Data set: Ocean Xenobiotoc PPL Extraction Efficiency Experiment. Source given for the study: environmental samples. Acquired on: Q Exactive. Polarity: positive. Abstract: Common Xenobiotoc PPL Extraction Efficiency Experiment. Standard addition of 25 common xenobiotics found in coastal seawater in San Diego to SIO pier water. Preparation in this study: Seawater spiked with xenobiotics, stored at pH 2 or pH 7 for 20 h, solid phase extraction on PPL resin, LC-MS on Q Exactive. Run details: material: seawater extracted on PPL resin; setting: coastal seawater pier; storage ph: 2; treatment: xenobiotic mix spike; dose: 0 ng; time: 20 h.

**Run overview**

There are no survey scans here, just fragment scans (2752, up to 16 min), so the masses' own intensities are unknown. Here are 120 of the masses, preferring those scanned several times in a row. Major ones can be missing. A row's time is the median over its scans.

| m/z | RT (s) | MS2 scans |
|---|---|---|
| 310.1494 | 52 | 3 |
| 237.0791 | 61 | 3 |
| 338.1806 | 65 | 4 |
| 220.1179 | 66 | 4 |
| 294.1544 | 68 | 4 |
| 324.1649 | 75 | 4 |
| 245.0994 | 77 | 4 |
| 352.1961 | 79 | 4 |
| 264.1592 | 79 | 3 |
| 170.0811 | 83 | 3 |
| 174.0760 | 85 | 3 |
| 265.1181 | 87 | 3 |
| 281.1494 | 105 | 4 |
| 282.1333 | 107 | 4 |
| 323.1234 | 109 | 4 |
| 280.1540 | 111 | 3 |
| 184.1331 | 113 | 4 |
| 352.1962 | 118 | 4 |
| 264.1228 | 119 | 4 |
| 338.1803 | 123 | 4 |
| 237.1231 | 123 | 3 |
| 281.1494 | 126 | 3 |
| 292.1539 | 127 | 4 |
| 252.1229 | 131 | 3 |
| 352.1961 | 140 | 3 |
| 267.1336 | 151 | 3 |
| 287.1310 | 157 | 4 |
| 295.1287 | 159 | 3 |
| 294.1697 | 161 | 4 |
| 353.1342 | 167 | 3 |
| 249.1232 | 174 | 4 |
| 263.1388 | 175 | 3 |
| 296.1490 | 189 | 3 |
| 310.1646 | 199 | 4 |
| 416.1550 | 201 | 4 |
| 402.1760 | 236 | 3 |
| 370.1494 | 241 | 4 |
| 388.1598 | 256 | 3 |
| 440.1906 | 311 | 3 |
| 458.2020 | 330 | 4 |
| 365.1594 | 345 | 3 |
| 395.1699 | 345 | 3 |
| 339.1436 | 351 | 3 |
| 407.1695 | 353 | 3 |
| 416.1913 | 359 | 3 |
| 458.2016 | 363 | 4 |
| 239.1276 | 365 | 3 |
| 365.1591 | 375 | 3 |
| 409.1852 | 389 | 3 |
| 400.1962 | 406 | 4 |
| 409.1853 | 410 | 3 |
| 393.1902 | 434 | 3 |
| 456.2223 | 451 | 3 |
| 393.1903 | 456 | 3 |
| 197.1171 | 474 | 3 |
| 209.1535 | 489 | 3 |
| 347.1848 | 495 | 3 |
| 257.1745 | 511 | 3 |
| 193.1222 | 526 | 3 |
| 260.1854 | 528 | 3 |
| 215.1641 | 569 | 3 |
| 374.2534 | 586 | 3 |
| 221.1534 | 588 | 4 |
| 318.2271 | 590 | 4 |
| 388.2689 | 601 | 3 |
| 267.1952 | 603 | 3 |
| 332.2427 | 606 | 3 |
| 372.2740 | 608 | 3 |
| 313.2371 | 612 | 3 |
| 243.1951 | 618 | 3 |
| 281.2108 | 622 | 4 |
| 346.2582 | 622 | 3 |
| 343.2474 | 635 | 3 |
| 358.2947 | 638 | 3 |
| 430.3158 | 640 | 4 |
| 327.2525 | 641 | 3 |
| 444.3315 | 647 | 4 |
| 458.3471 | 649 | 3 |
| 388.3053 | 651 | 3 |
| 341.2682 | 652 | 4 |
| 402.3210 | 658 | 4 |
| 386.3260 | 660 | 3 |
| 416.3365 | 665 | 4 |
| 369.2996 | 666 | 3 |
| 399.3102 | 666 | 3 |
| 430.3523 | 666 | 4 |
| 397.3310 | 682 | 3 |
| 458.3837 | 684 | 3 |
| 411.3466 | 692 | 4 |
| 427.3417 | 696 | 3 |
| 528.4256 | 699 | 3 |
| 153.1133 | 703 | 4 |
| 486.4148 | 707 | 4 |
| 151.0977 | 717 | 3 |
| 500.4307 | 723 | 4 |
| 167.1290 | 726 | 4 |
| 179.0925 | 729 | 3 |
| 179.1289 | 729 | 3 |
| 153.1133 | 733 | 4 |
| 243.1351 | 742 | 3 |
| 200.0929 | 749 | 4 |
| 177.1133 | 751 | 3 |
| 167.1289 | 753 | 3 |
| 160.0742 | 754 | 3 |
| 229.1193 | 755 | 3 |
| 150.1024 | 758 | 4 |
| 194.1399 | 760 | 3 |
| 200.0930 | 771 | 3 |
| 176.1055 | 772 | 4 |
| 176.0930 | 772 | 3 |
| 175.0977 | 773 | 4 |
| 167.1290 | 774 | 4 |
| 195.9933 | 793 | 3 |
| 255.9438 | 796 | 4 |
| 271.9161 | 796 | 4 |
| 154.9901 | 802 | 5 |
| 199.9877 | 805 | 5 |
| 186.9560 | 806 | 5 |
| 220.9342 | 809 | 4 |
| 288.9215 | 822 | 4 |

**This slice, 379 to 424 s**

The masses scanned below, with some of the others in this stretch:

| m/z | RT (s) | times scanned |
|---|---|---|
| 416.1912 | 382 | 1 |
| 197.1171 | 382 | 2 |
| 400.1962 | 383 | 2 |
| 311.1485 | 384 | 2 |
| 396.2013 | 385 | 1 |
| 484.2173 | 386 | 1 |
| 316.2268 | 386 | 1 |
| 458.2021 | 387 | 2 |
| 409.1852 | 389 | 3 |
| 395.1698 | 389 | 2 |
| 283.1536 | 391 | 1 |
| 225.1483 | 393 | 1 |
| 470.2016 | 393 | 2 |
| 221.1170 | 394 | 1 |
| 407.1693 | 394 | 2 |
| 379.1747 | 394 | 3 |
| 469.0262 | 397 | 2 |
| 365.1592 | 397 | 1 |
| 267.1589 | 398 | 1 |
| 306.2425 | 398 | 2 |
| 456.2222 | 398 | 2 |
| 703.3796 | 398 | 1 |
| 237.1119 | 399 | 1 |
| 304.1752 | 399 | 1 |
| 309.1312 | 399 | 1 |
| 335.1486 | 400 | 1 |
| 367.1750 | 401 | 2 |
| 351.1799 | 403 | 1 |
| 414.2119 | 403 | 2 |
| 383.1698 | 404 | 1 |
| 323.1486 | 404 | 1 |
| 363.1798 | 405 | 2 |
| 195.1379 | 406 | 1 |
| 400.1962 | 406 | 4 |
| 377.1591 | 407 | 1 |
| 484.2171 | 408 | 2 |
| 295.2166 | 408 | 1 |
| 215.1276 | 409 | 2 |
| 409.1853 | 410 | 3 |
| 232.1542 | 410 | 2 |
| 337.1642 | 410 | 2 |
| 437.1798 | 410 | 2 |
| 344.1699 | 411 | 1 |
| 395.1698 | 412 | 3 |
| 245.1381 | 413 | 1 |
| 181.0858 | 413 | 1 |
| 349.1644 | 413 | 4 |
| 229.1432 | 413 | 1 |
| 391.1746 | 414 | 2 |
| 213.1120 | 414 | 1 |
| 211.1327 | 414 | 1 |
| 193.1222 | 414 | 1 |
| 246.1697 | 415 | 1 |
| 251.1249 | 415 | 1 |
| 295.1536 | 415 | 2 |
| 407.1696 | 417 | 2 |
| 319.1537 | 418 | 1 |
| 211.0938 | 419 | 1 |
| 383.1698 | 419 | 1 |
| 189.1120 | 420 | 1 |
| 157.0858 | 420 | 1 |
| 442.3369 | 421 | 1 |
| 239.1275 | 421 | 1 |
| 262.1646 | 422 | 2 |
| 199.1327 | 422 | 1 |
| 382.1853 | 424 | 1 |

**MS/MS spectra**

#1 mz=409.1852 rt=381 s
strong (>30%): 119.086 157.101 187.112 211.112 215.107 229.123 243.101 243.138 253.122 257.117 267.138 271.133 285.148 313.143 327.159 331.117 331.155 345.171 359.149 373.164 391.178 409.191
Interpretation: C21H29O8+; most likely C21H28O8 as [M+H]+. No structure assigned. Estimated probability 0.94.
Fragment ions:
  m/z 119.086 C9H11+
  m/z 157.101 C12H13+
  m/z 187.112 C13H15O+
  m/z 211.112 C15H15O+
  m/z 215.107 C14H15O2+
  m/z 229.123 C15H17O2+
  m/z 243.101 C15H15O3+
  m/z 243.138 C16H19O2+
  m/z 267.138 C18H19O2+
  m/z 271.133 C17H19O3+
  m/z 285.148 C18H21O3+
  m/z 331.155 C19H23O5+ (loss of C2H6O3)
  m/z 345.171 C20H25O5+ (loss of CH2O2 + H2O)
  m/z 359.149 C20H23O6+
  m/z 409.191 C21H29O8+ precursor

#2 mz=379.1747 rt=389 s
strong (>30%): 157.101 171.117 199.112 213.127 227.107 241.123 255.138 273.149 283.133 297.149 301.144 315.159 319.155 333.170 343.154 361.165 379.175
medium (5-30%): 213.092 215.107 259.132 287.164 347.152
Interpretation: Ion formula C20H27O7+; adduct and structure open. Estimated probability 1.00.
Fragment ions:
  m/z 157.101 C12H13+
  m/z 171.117 C13H15+
  m/z 199.112 C14H15O+
  m/z 213.092 C14H13O2+
  m/z 213.127 C15H17O+
  m/z 215.107 C14H15O2+
  m/z 227.107 C15H15O2+
  m/z 241.123 C16H17O2+
  m/z 255.138 C17H19O2+
  m/z 273.149 C17H21O3+
  m/z 283.133 C18H19O3+
  m/z 287.164 C18H23O3+ (loss of C2H4O4)
  m/z 297.149 C19H21O3+
  m/z 301.144 C18H21O4+ (loss of C2H6O3)
  m/z 315.159 C19H23O4+ (loss of CH2O2 + H2O)
  m/z 319.155 C18H23O5+ (loss of C2H4O2)
  m/z 333.170 C19H25O5+ (loss of CH2O2)
  m/z 343.154 C20H23O5+ (loss of 2 H2O)
  m/z 361.165 C20H25O6+ (loss of H2O)
  m/z 379.175 C20H27O7+ precursor

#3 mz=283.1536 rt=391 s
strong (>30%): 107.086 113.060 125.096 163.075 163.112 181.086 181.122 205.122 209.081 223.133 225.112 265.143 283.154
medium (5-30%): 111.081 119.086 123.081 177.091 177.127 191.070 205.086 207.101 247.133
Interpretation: C15H23O5+; most likely C15H22O5 as [M+H]+. No structure assigned. Estimated probability 0.92.
Fragment ions:
  m/z 107.086 C8H11+
  m/z 111.081 C7H11O+
  m/z 113.060 C6H9O2+
  m/z 119.086 C9H11+
  m/z 123.081 C8H11O+
  m/z 125.096 C8H13O+
  m/z 163.075 C10H11O2+
  m/z 163.112 C11H15O+
  m/z 177.091 C11H13O2+
  m/z 177.127 C12H17O+
  m/z 181.086 C10H13O3+
  m/z 205.086 C12H13O3+
  m/z 205.122 C13H17O2+ (loss of C2H6O3)
  m/z 207.101 C12H15O3+ (loss of C3H8O2)
  m/z 209.081 C11H13O4+ (loss of C4H10O)
  m/z 223.133 C13H19O3+ (loss of C2H4O2)
  m/z 247.133 C15H19O3+ (loss of 2 H2O)
  m/z 283.154 C15H23O5+ precursor

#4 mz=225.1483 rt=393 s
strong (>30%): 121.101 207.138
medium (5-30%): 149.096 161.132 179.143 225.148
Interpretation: C13H21O3+; most likely C13H20O3 as [M+H]+. No structure assigned. Estimated probability 0.94.
Fragment ions:
  m/z 121.101 C9H13+
  m/z 149.096 C10H13O+ (loss of C3H8O2)
  m/z 161.132 C12H17+ (loss of CH2O2 + H2O)
  m/z 179.143 C12H19O+ (loss of CH2O2)
  m/z 207.138 C13H19O2+ (loss of H2O)
  m/z 225.148 C13H21O3+ precursor

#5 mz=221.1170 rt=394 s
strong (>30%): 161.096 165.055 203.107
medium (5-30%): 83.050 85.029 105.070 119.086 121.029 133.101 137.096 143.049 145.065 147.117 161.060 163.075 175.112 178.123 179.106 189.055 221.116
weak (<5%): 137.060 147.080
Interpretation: Ion formula C13H17O3+; adduct and structure open. Estimated probability 1.00.
Fragment ions:
  m/z 83.050 C5H7O+
  m/z 85.029 C4H5O2+
  m/z 105.070 C8H9+
  m/z 119.086 C9H11+
  m/z 121.029 C7H5O2+
  m/z 137.060 C8H9O2+ (loss of C5H8O)
  m/z 137.096 C9H13O+ (loss of C4H4O2)
  m/z 143.049 C10H7O+
  m/z 145.065 C10H9O+ (loss of C3H8O2)
  m/z 147.080 C10H11O+ (loss of C3H6O2)
  m/z 147.117 C11H15+ (loss of C2H2O3)
  m/z 161.060 C10H9O2+ (loss of C3H8O)
  m/z 161.096 C11H13O+ (loss of C2H4O2)
  m/z 163.075 C10H11O2+ (loss of C3H6O)
  m/z 165.055 C9H9O3+ (loss of C4H8)
  m/z 175.112 C12H15O+ (loss of CH2O2)
  m/z 179.106 C11H15O2+ (loss of C2H2O)
  m/z 203.107 C13H15O2+ (loss of H2O)
  m/z 221.116 C13H17O3+ precursor

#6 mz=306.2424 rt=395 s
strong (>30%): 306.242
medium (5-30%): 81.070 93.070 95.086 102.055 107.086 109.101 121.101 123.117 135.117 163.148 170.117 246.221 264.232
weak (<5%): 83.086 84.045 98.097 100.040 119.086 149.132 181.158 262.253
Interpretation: Ion formula C19H32NO2+; adduct and structure open. Estimated probability 0.99.
Fragment ions:
  m/z 81.070 C6H9+
  m/z 83.086 C6H11+
  m/z 84.045 C4H6NO+
  m/z 93.070 C7H9+
  m/z 95.086 C7H11+
  m/z 98.097 C6H12N+
  m/z 100.040 C4H6NO2+
  m/z 102.055 C4H8NO2+
  m/z 107.086 C8H11+
  m/z 109.101 C8H13+
  m/z 119.086 C9H11+
  m/z 121.101 C9H13+
  m/z 123.117 C9H15+
  m/z 135.117 C10H15+
  m/z 149.132 C11H17+
  m/z 163.148 C12H19+
  m/z 170.117 C9H16NO2+
  m/z 181.158 C12H21O+
  m/z 306.242 C19H32NO2+ precursor

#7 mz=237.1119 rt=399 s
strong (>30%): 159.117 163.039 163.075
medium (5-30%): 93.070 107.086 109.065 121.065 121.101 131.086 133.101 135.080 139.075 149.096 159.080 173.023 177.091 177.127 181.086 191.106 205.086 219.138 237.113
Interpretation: Ion formula C13H17O4+; adduct and structure open. Estimated probability 1.00.
Fragment ions:
  m/z 93.070 C7H9+
  m/z 107.086 C8H11+
  m/z 109.065 C7H9O+
  m/z 121.065 C8H9O+
  m/z 121.101 C9H13+
  m/z 131.086 C10H11+
  m/z 135.080 C9H11O+
  m/z 139.075 C8H11O2+ (loss of C5H6O2)
  m/z 149.096 C10H13O+ (loss of C3H4O3)
  m/z 159.080 C11H11O+ (loss of C2H6O3)
  m/z 159.117 C12H15+ (loss of CH2O4)
  m/z 163.039 C9H7O3+ (loss of C4H10O)
  m/z 163.075 C10H11O2+ (loss of C3H6O2)
  m/z 177.091 C11H13O2+ (loss of C2H4O2)
  m/z 181.086 C10H13O3+ (loss of C3H4O)
  m/z 191.106 C12H15O2+ (loss of CH2O2)
  m/z 205.086 C12H13O3+ (loss of CH4O)
  m/z 237.113 C13H17O4+ precursor

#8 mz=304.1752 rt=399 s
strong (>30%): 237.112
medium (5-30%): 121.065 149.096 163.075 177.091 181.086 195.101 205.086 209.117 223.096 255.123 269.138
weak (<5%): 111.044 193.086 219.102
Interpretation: C14H26NO6+; most likely C14H22O6 as [M+NH4]+. No structure assigned. Estimated probability 0.99.
Fragment ions:
  m/z 111.044 C6H7O2+
  m/z 121.065 C8H9O+
  m/z 149.096 C10H13O+
  m/z 163.075 C10H11O2+
  m/z 177.091 C11H13O2+
  m/z 193.086 C11H13O3+
  m/z 195.101 C11H15O3+
  m/z 205.086 C12H13O3+
  m/z 209.117 C12H17O3+
  m/z 219.102 C13H15O3+
  m/z 223.096 C12H15O4+
  m/z 237.112 C13H17O4+
  m/z 255.123 C13H19O5+
  m/z 269.138 C14H21O5+ (loss of H2O + NH3)

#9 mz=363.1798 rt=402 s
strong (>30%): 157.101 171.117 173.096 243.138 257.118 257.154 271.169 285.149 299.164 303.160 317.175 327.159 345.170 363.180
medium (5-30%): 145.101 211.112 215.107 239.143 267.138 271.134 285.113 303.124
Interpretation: Ion formula C20H27O6+; adduct and structure open. Estimated probability 1.00.
Fragment ions:
  m/z 145.101 C11H13+
  m/z 157.101 C12H13+
  m/z 171.117 C13H15+
  m/z 173.096 C12H13O+
  m/z 211.112 C15H15O+
  m/z 215.107 C14H15O2+
  m/z 239.143 C17H19O+
  m/z 257.118 C16H17O3+
  m/z 257.154 C17H21O2+
  m/z 267.138 C18H19O2+
  m/z 271.134 C17H19O3+ (loss of C3H8O3)
  m/z 271.169 C18H23O2+ (loss of C2H4O4)
  m/z 285.113 C17H17O4+
  m/z 285.149 C18H21O3+ (loss of C2H6O3)
  m/z 299.164 C19H23O3+ (loss of CH2O2 + H2O)
  m/z 303.124 C17H19O5+ (loss of C3H8O)
  m/z 303.160 C18H23O4+ (loss of C2H4O2)
  m/z 327.159 C20H23O4+ (loss of 2 H2O)
  m/z 345.170 C20H25O5+ (loss of H2O)
  m/z 363.180 C20H27O6+ precursor

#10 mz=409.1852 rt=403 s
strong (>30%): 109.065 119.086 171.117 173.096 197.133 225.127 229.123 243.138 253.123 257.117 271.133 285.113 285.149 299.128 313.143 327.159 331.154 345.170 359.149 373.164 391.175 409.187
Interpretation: C21H29O8+; most likely C21H28O8 as [M+H]+. No structure assigned. Estimated probability 0.92.
Fragment ions:
  m/z 109.065 C7H9O+
  m/z 119.086 C9H11+
  m/z 171.117 C13H15+
  m/z 173.096 C12H13O+
  m/z 197.133 C15H17+
  m/z 225.127 C16H17O+
  m/z 229.123 C15H17O2+
  m/z 243.138 C16H19O2+
  m/z 271.133 C17H19O3+
  m/z 285.149 C18H21O3+
  m/z 299.128 C18H19O4+
  m/z 313.143 C19H21O4+
  m/z 327.159 C20H23O4+
  m/z 331.154 C19H23O5+ (loss of C2H6O3)
  m/z 345.170 C20H25O5+ (loss of CH2O2 + H2O)
  m/z 359.149 C20H23O6+
  m/z 409.187 C21H29O8+ precursor

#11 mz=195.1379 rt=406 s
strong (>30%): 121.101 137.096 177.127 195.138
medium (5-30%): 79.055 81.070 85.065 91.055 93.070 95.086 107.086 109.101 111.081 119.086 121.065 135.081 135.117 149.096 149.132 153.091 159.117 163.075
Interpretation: Ion formula C12H19O2+; adduct and structure open. Estimated probability 1.00.
Fragment ions:
  m/z 79.055 C6H7+
  m/z 81.070 C6H9+
  m/z 85.065 C5H9O+
  m/z 91.055 C7H7+
  m/z 93.070 C7H9+
  m/z 95.086 C7H11+
  m/z 107.086 C8H11+ (loss of C4H8O2)
  m/z 109.101 C8H13+ (loss of C4H6O2)
  m/z 111.081 C7H11O+ (loss of C5H8O)
  m/z 119.086 C9H11+ (loss of C3H8O2)
  m/z 121.065 C8H9O+ (loss of C4H10O)
  m/z 121.101 C9H13+ (loss of C3H6O2)
  m/z 135.081 C9H11O+ (loss of C3H8O)
  m/z 135.117 C10H15+ (loss of C2H4O2)
  m/z 137.096 C9H13O+ (loss of C3H6O)
  m/z 149.096 C10H13O+ (loss of C2H6O)
  m/z 149.132 C11H17+ (loss of CH2O2)
  m/z 153.091 C9H13O2+ (loss of C3H6)
  m/z 159.117 C12H15+ (loss of 2 H2O)
  m/z 177.127 C12H17O+ (loss of H2O)
  m/z 195.138 C12H19O2+ precursor

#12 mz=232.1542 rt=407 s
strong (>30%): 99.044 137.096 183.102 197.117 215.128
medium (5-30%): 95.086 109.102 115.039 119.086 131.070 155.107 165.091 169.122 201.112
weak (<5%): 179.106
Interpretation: Ion formula C11H22NO4+; adduct and structure open. Estimated probability 1.00. Likely class: Keto acids and derivatives.
Fragment ions:
  m/z 95.086 C7H11+
  m/z 99.044 C5H7O2+
  m/z 109.102 C8H13+
  m/z 115.039 C5H7O3+
  m/z 119.086 C9H11+
  m/z 131.070 C6H11O3+
  m/z 137.096 C9H13O+
  m/z 155.107 C9H15O2+ (loss of C2H7NO2)
  m/z 165.091 C10H13O2+
  m/z 169.122 C10H17O2+ (loss of CH5NO2)
  m/z 179.106 C11H15O2+ (loss of 2 H2O + NH3)
  m/z 183.102 C10H15O3+
  m/z 197.117 C11H17O3+ (loss of H2O + NH3)
  m/z 201.112 C10H17O4+ (loss of CH5N)
  m/z 215.128 C11H19O4+ (loss of NH3)

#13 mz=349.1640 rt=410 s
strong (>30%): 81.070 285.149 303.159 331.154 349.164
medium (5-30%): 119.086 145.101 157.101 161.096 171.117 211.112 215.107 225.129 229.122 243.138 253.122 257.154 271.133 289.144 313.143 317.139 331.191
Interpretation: Ion formula C19H25O6+; adduct and structure open. Estimated probability 1.00.
Fragment ions:
  m/z 81.070 C6H9+
  m/z 119.086 C9H11+
  m/z 145.101 C11H13+
  m/z 157.101 C12H13+
  m/z 161.096 C11H13O+
  m/z 171.117 C13H15+
  m/z 211.112 C15H15O+
  m/z 215.107 C14H15O2+
  m/z 225.129 C16H17O+
  m/z 229.122 C15H17O2+
  m/z 243.138 C16H19O2+
  m/z 253.122 C17H17O2+
  m/z 257.154 C17H21O2+ (loss of C2H4O4)
  m/z 271.133 C17H19O3+ (loss of C2H6O3)
  m/z 285.149 C18H21O3+ (loss of CH2O2 + H2O)
  m/z 289.144 C17H21O4+ (loss of C2H4O2)
  m/z 303.159 C18H23O4+ (loss of CH2O2)
  m/z 317.139 C18H21O5+ (loss of CH4O)
  m/z 331.154 C19H23O5+ (loss of H2O)
  m/z 349.164 C19H25O6+ precursor

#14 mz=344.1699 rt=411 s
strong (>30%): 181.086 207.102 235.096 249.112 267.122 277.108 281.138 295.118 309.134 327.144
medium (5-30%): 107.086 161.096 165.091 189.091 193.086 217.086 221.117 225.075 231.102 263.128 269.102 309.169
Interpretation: C16H26NO7+; most likely C16H22O7 as [M+NH4]+. No structure assigned. Estimated probability 1.00.
Fragment ions:
  m/z 107.086 C8H11+
  m/z 161.096 C11H13O+
  m/z 165.091 C10H13O2+
  m/z 181.086 C10H13O3+
  m/z 189.091 C12H13O2+
  m/z 193.086 C11H13O3+
  m/z 207.102 C12H15O3+
  m/z 217.086 C13H13O3+
  m/z 225.075 C11H13O5+
  m/z 231.102 C14H15O3+
  m/z 235.096 C13H15O4+
  m/z 249.112 C14H17O4+
  m/z 263.128 C15H19O4+
  m/z 277.108 C15H17O5+
  m/z 295.118 C15H19O6+
  m/z 309.134 C16H21O6+ (loss of H2O + NH3)

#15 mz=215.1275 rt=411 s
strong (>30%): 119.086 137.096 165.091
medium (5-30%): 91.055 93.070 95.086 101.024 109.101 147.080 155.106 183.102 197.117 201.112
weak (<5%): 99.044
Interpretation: C11H19O4+; most likely C11H18O4 as [M+H]+. No structure assigned. Estimated probability 0.99.
Fragment ions:
  m/z 91.055 C7H7+
  m/z 93.070 C7H9+
  m/z 95.086 C7H11+
  m/z 99.044 C5H7O2+
  m/z 101.024 C4H5O3+
  m/z 109.101 C8H13+
  m/z 119.086 C9H11+
  m/z 137.096 C9H13O+ (loss of C2H6O3)
  m/z 147.080 C10H11O+
  m/z 155.106 C9H15O2+ (loss of C2H4O2)
  m/z 165.091 C10H13O2+
  m/z 183.102 C10H15O3+ (loss of CH4O)
  m/z 197.117 C11H17O3+ (loss of H2O)
  m/z 201.112 C10H17O4+ (loss of CH2)
Structure candidates for C11H18O4 [M+H]+, most likely first:
  3-cyclohexyl-4-methoxy-4-oxobutanoic acid, COC(=O)C(CC(=O)O)C1CCCCC1, p=8%
  2-(cyclohexylmethyl)-3-methoxy-3-oxopropanoic acid, COC(=O)C(CC1CCCCC1)C(=O)O, p=4%
  something else, p=88%

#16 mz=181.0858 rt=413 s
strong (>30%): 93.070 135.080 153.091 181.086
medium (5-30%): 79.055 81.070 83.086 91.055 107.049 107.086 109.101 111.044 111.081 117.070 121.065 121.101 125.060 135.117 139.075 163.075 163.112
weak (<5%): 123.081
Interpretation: Ion formula C10H13O3+; adduct and structure open. Estimated probability 1.00.
Fragment ions:
  m/z 79.055 C6H7+
  m/z 81.070 C6H9+
  m/z 83.086 C6H11+ (loss of C4H2O3)
  m/z 91.055 C7H7+ (loss of C3H6O3)
  m/z 93.070 C7H9+ (loss of C3H4O3)
  m/z 107.049 C7H7O+ (loss of C3H6O2)
  m/z 107.086 C8H11+ (loss of C2H2O3)
  m/z 109.101 C8H13+ (loss of C2O3)
  m/z 111.044 C6H7O2+ (loss of C4H6O)
  m/z 111.081 C7H11O+ (loss of C3H2O2)
  m/z 117.070 C9H9+ (loss of CH2O2 + H2O)
  m/z 121.065 C8H9O+ (loss of C2H4O2)
  m/z 123.081 C8H11O+ (loss of C2H2O2)
  m/z 125.060 C7H9O2+ (loss of C3H4O)
  m/z 135.080 C9H11O+ (loss of CH2O2)
  m/z 139.075 C8H11O2+ (loss of C2H2O)
  m/z 153.091 C9H13O2+ (loss of CO)
  m/z 163.075 C10H11O2+ (loss of H2O)
  m/z 181.086 C10H13O3+ precursor

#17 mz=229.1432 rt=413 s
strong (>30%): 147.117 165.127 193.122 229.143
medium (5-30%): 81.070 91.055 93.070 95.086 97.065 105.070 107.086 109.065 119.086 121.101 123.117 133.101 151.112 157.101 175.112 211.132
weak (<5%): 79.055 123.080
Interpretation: Tentatively the lipid FA 12:2;O2 (C12H20O4, [M+H]+). Estimated probability 0.64.
Fragment ions:
  m/z 79.055 C6H7+
  m/z 81.070 C6H9+
  m/z 91.055 C7H7+
  m/z 93.070 C7H9+
  m/z 95.086 C7H11+
  m/z 97.065 C6H9O+
  m/z 105.070 C8H9+
  m/z 107.086 C8H11+
  m/z 109.065 C7H9O+
  m/z 119.086 C9H11+
  m/z 121.101 C9H13+
  m/z 123.080 C8H11O+
  m/z 123.117 C9H15+
  m/z 147.117 C11H15+
  m/z 151.112 C10H15O+ (loss of C2H6O3)
  m/z 157.101 C12H13+
  m/z 165.127 C11H17O+ (loss of CH2O2 + H2O)
  m/z 175.112 C12H15O+ (loss of 3 H2O)
  m/z 193.122 C12H17O2+ (loss of 2 H2O)
  m/z 211.132 C12H19O3+ (loss of H2O)
  m/z 229.143 C12H21O4+ precursor

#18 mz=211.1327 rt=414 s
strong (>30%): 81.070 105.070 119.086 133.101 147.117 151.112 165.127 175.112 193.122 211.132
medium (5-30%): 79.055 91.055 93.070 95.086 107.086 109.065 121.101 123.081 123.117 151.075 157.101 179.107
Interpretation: Ion formula C12H19O3+; adduct and structure open. Estimated probability 1.00.
Fragment ions:
  m/z 79.055 C6H7+
  m/z 81.070 C6H9+
  m/z 91.055 C7H7+
  m/z 93.070 C7H9+
  m/z 95.086 C7H11+
  m/z 105.070 C8H9+
  m/z 107.086 C8H11+
  m/z 109.065 C7H9O+
  m/z 119.086 C9H11+ (loss of C3H8O3)
  m/z 121.101 C9H13+ (loss of C3H6O3)
  m/z 123.081 C8H11O+ (loss of C4H8O2)
  m/z 123.117 C9H15+ (loss of C3H4O3)
  m/z 147.117 C11H15+ (loss of CH2O2 + H2O)
  m/z 151.075 C9H11O2+ (loss of C3H8O)
  m/z 151.112 C10H15O+ (loss of C2H4O2)
  m/z 157.101 C12H13+ (loss of 3 H2O)
  m/z 165.127 C11H17O+ (loss of CH2O2)
  m/z 175.112 C12H15O+ (loss of 2 H2O)
  m/z 179.107 C11H15O2+ (loss of CH4O)
  m/z 193.122 C12H17O2+ (loss of H2O)
  m/z 211.132 C12H19O3+ precursor

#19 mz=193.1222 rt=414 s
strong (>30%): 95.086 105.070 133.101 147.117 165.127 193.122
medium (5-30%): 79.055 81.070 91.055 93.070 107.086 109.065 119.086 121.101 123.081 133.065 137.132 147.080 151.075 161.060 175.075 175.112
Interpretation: Appears at about the same time as scan 17, and the two masses fit one molecule, C12H20O4, as [M+H]+ there and [M+H-2H2O]+ here. So this ion is probably C12H17O2+.
Fragment ions:
  m/z 79.055 C6H7+
  m/z 81.070 C6H9+
  m/z 91.055 C7H7+
  m/z 93.070 C7H9+
  m/z 95.086 C7H11+ (loss of C5H6O2)
  m/z 105.070 C8H9+ (loss of C4H8O2)
  m/z 107.086 C8H11+ (loss of C4H6O2)
  m/z 109.065 C7H9O+ (loss of C5H8O)
  m/z 119.086 C9H11+ (loss of C3H6O2)
  m/z 121.101 C9H13+ (loss of C3H4O2)
  m/z 123.081 C8H11O+ (loss of C4H6O)
  m/z 133.065 C9H9O+ (loss of C3H8O)
  m/z 137.132 C10H17+ (loss of C2O2)
  m/z 147.080 C10H11O+ (loss of C2H6O)
  m/z 147.117 C11H15+ (loss of CH2O2)
  m/z 151.075 C9H11O2+ (loss of C3H6)
  m/z 165.127 C11H17O+ (loss of CO)
  m/z 175.112 C12H15O+ (loss of H2O)
  m/z 193.122 C12H17O2+ precursor

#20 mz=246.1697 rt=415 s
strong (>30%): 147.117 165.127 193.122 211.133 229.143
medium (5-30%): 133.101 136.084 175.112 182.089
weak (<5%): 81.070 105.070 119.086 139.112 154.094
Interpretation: Comes out with scan 17, and together they fit one molecule, C12H20O4, as [M+H]+ there and [M+NH4]+ here. The ion is then C12H24NO4+.
Fragment ions:
  m/z 81.070 C6H9+
  m/z 105.070 C8H9+
  m/z 119.086 C9H11+
  m/z 139.112 C9H15O+
  m/z 147.117 C11H15+
  m/z 165.127 C11H17O+
  m/z 175.112 C12H15O+
  m/z 193.122 C12H17O2+ (loss of 2 H2O + NH3)
  m/z 211.133 C12H19O3+ (loss of H2O + NH3)
  m/z 229.143 C12H21O4+ (loss of NH3)

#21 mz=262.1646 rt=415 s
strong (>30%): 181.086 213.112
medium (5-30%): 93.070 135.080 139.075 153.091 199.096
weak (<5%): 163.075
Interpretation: C12H24NO5+; most likely C12H20O5 as [M+NH4]+. No structure assigned. Estimated probability 0.98.
Fragment ions:
  m/z 93.070 C7H9+
  m/z 135.080 C9H11O+
  m/z 139.075 C8H11O2+
  m/z 153.091 C9H13O2+
  m/z 163.075 C10H11O2+
  m/z 181.086 C10H13O3+
  m/z 199.096 C10H15O4+
  m/z 213.112 C11H17O4+

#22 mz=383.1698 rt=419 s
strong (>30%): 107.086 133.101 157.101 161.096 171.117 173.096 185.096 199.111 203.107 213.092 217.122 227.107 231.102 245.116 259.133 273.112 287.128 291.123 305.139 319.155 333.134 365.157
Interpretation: C19H27O8+; most likely C19H26O8 as [M+H]+. No structure assigned. Estimated probability 0.94.
Fragment ions:
  m/z 107.086 C8H11+
  m/z 157.101 C12H13+
  m/z 161.096 C11H13O+
  m/z 171.117 C13H15+
  m/z 173.096 C12H13O+
  m/z 185.096 C13H13O+
  m/z 199.111 C14H15O+
  m/z 203.107 C13H15O2+
  m/z 217.122 C14H17O2+
  m/z 231.102 C14H15O3+
  m/z 259.133 C16H19O3+
  m/z 273.112 C16H17O4+
  m/z 287.128 C17H19O4+
  m/z 291.123 C16H19O5+ (loss of C3H8O3)
  m/z 305.139 C17H21O5+ (loss of C2H6O3)
  m/z 319.155 C18H23O5+ (loss of CH2O2 + H2O)
  m/z 333.134 C18H21O6+

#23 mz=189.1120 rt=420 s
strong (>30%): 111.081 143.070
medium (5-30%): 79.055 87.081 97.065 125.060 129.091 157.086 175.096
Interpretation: C9H17O4+; most likely C9H16O4 as [M+H]+. No structure assigned. Estimated probability 0.97.
Fragment ions:
  m/z 79.055 C6H7+
  m/z 87.081 C5H11O+
  m/z 97.065 C6H9O+ (loss of C3H8O3)
  m/z 111.081 C7H11O+ (loss of C2H6O3)
  m/z 125.060 C7H9O2+
  m/z 129.091 C7H13O2+ (loss of C2H4O2)
  m/z 143.070 C7H11O3+ (loss of C2H6O)
  m/z 157.086 C8H13O3+ (loss of CH4O)
  m/z 175.096 C8H15O4+ (loss of CH2)

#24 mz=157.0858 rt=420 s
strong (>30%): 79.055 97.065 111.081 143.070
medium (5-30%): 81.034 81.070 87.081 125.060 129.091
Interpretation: Ion formula C8H13O3+; adduct and structure open. Possibly formed in the source. Estimated probability 1.00.
Fragment ions:
  m/z 79.055 C6H7+ (loss of C2H6O3)
  m/z 81.034 C5H5O+ (loss of C3H8O2)
  m/z 81.070 C6H9+ (loss of C2H4O3)
  m/z 87.081 C5H11O+ (loss of C3H2O2)
  m/z 97.065 C6H9O+ (loss of C2H4O2)
  m/z 111.081 C7H11O+ (loss of CH2O2)
  m/z 125.060 C7H9O2+ (loss of CH4O)
  m/z 129.091 C7H13O2+ (loss of CO)
  m/z 143.070 C7H11O3+ (loss of CH2)

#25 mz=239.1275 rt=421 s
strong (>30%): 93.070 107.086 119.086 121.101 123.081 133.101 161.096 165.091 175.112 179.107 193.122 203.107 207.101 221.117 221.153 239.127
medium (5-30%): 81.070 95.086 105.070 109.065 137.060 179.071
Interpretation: C13H19O4+; most likely C13H18O4 as [M+H]+. No structure assigned. Estimated probability 0.90.
Fragment ions:
  m/z 81.070 C6H9+
  m/z 93.070 C7H9+
  m/z 95.086 C7H11+
  m/z 105.070 C8H9+
  m/z 107.086 C8H11+
  m/z 109.065 C7H9O+
  m/z 119.086 C9H11+
  m/z 121.101 C9H13+
  m/z 123.081 C8H11O+
  m/z 137.060 C8H9O2+
  m/z 161.096 C11H13O+ (loss of C2H6O3)
  m/z 165.091 C10H13O2+ (loss of C3H6O2)
  m/z 175.112 C12H15O+ (loss of CH2O2 + H2O)
  m/z 179.071 C10H11O3+ (loss of C3H8O)
  m/z 179.107 C11H15O2+ (loss of C2H4O2)
  m/z 193.122 C12H17O2+ (loss of CH2O2)
  m/z 203.107 C13H15O2+ (loss of 2 H2O)
  m/z 207.101 C12H15O3+ (loss of CH4O)
  m/z 221.117 C13H17O3+ (loss of H2O)
  m/z 239.127 C13H19O4+ precursor

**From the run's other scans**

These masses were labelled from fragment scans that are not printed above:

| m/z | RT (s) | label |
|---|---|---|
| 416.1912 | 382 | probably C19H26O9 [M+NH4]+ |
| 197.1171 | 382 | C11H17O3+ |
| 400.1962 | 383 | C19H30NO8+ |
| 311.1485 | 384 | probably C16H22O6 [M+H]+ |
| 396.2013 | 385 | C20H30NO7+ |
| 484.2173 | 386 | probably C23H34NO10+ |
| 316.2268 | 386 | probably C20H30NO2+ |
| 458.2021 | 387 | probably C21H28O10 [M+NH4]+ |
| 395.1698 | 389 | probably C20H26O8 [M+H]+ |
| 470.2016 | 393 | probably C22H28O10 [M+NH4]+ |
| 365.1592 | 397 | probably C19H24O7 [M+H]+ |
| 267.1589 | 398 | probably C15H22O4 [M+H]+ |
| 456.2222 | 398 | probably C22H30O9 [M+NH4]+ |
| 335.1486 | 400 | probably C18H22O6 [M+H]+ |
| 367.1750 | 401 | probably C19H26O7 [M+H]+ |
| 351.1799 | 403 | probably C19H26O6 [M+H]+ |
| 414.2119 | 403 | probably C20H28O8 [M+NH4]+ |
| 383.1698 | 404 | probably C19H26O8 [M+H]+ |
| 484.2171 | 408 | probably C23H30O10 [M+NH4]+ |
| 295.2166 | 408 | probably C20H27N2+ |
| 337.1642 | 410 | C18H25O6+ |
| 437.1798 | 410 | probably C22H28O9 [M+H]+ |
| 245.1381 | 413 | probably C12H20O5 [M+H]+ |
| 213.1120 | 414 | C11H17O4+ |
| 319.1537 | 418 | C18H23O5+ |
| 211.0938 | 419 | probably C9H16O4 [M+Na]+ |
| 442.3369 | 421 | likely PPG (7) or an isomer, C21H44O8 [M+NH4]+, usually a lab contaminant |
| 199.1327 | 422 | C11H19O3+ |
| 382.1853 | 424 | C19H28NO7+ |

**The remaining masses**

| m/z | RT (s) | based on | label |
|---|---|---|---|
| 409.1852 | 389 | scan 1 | probably C21H28O8 [M+H]+ |
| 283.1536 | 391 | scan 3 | probably C15H22O5 [M+H]+ |
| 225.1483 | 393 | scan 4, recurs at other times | probably C13H20O3 [M+H]+ (perhaps background, or a peak's tail) |
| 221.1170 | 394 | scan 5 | C13H17O3+ |
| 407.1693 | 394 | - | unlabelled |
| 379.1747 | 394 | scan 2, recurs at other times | C20H27O7+ (perhaps background, or a peak's tail) |
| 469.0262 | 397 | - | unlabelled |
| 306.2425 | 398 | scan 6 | C19H32NO2+ |
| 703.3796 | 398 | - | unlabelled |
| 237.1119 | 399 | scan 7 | C13H17O4+ |
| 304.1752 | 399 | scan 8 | probably C14H22O6 [M+NH4]+ |
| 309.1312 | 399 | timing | probably [M+Na]+ of the molecule that gives 304.1752 (C14H22O6) |
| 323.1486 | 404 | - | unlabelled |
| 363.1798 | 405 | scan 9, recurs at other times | C20H27O6+ (perhaps background, or a peak's tail) |
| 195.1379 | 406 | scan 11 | C12H19O2+ |
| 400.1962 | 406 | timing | probably [M+NH4]+ of the molecule that gives 383.1698 (C19H26O8) |
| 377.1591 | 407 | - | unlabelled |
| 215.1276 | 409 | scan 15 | probably C11H18O4 [M+H]+ |
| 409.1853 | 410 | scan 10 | probably C21H28O8 [M+H]+ |
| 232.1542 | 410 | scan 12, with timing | probably [M+NH4]+ of the molecule that gives 215.1276 (C11H18O4) |
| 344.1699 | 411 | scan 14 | probably C16H22O7 [M+NH4]+ |
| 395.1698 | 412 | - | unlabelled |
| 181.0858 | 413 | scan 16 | C10H13O3+ |
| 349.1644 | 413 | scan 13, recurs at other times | C19H25O6+ (perhaps background, or a peak's tail) |
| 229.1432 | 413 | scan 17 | tentatively FA 12:2;O2, C12H20O4 [M+H]+ |
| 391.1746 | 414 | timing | probably [M+H-H2O]+ of the molecule that gives 409.1853 (C21H28O8) |
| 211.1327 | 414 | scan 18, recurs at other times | C12H19O3+ (perhaps background, or a peak's tail) |
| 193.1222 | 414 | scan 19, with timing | probably [M+H-2H2O]+ of the molecule that gives 229.1432 (tentatively FA 12:2;O2) |
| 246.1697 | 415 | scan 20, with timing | probably [M+NH4]+ of the molecule that gives 229.1432 (tentatively FA 12:2;O2) |
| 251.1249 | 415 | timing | probably [M+Na]+ of the molecule that gives 229.1432 (tentatively FA 12:2;O2) |
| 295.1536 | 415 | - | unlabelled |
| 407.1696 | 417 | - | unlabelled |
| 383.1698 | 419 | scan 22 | probably C19H26O8 [M+H]+ |
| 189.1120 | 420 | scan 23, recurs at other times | probably C9H16O4 [M+H]+ (perhaps background, or a peak's tail) |
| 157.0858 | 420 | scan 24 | C8H13O3+ |
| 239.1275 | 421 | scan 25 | probably C13H18O4 [M+H]+ |
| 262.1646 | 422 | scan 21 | probably C12H20O5 [M+NH4]+ |

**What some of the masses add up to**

- At 399 s, 2 masses probably come from one molecule, C14H22O6: 304.1752 [M+NH4]+ and 309.1312 [M+Na]+.
- At 404 s, 2 masses probably come from one molecule, C19H26O8: 383.1698 [M+H]+ and 400.1962 [M+NH4]+.
- At 409 s, 2 masses probably come from one molecule, C11H18O4: 215.1276 [M+H]+ and 232.1542 [M+NH4]+.
- At 410 s, 2 masses probably come from one molecule, C21H28O8: 409.1853 [M+H]+ and 391.1746 [M+H-H2O]+.
- At 413 s, 4 masses probably come from one molecule, tentatively FA 12:2;O2 (C12H20O4): 229.1432 [M+H]+, 251.1249 [M+Na]+, 246.1697 [M+NH4]+ and 193.1222 [M+H-2H2O]+.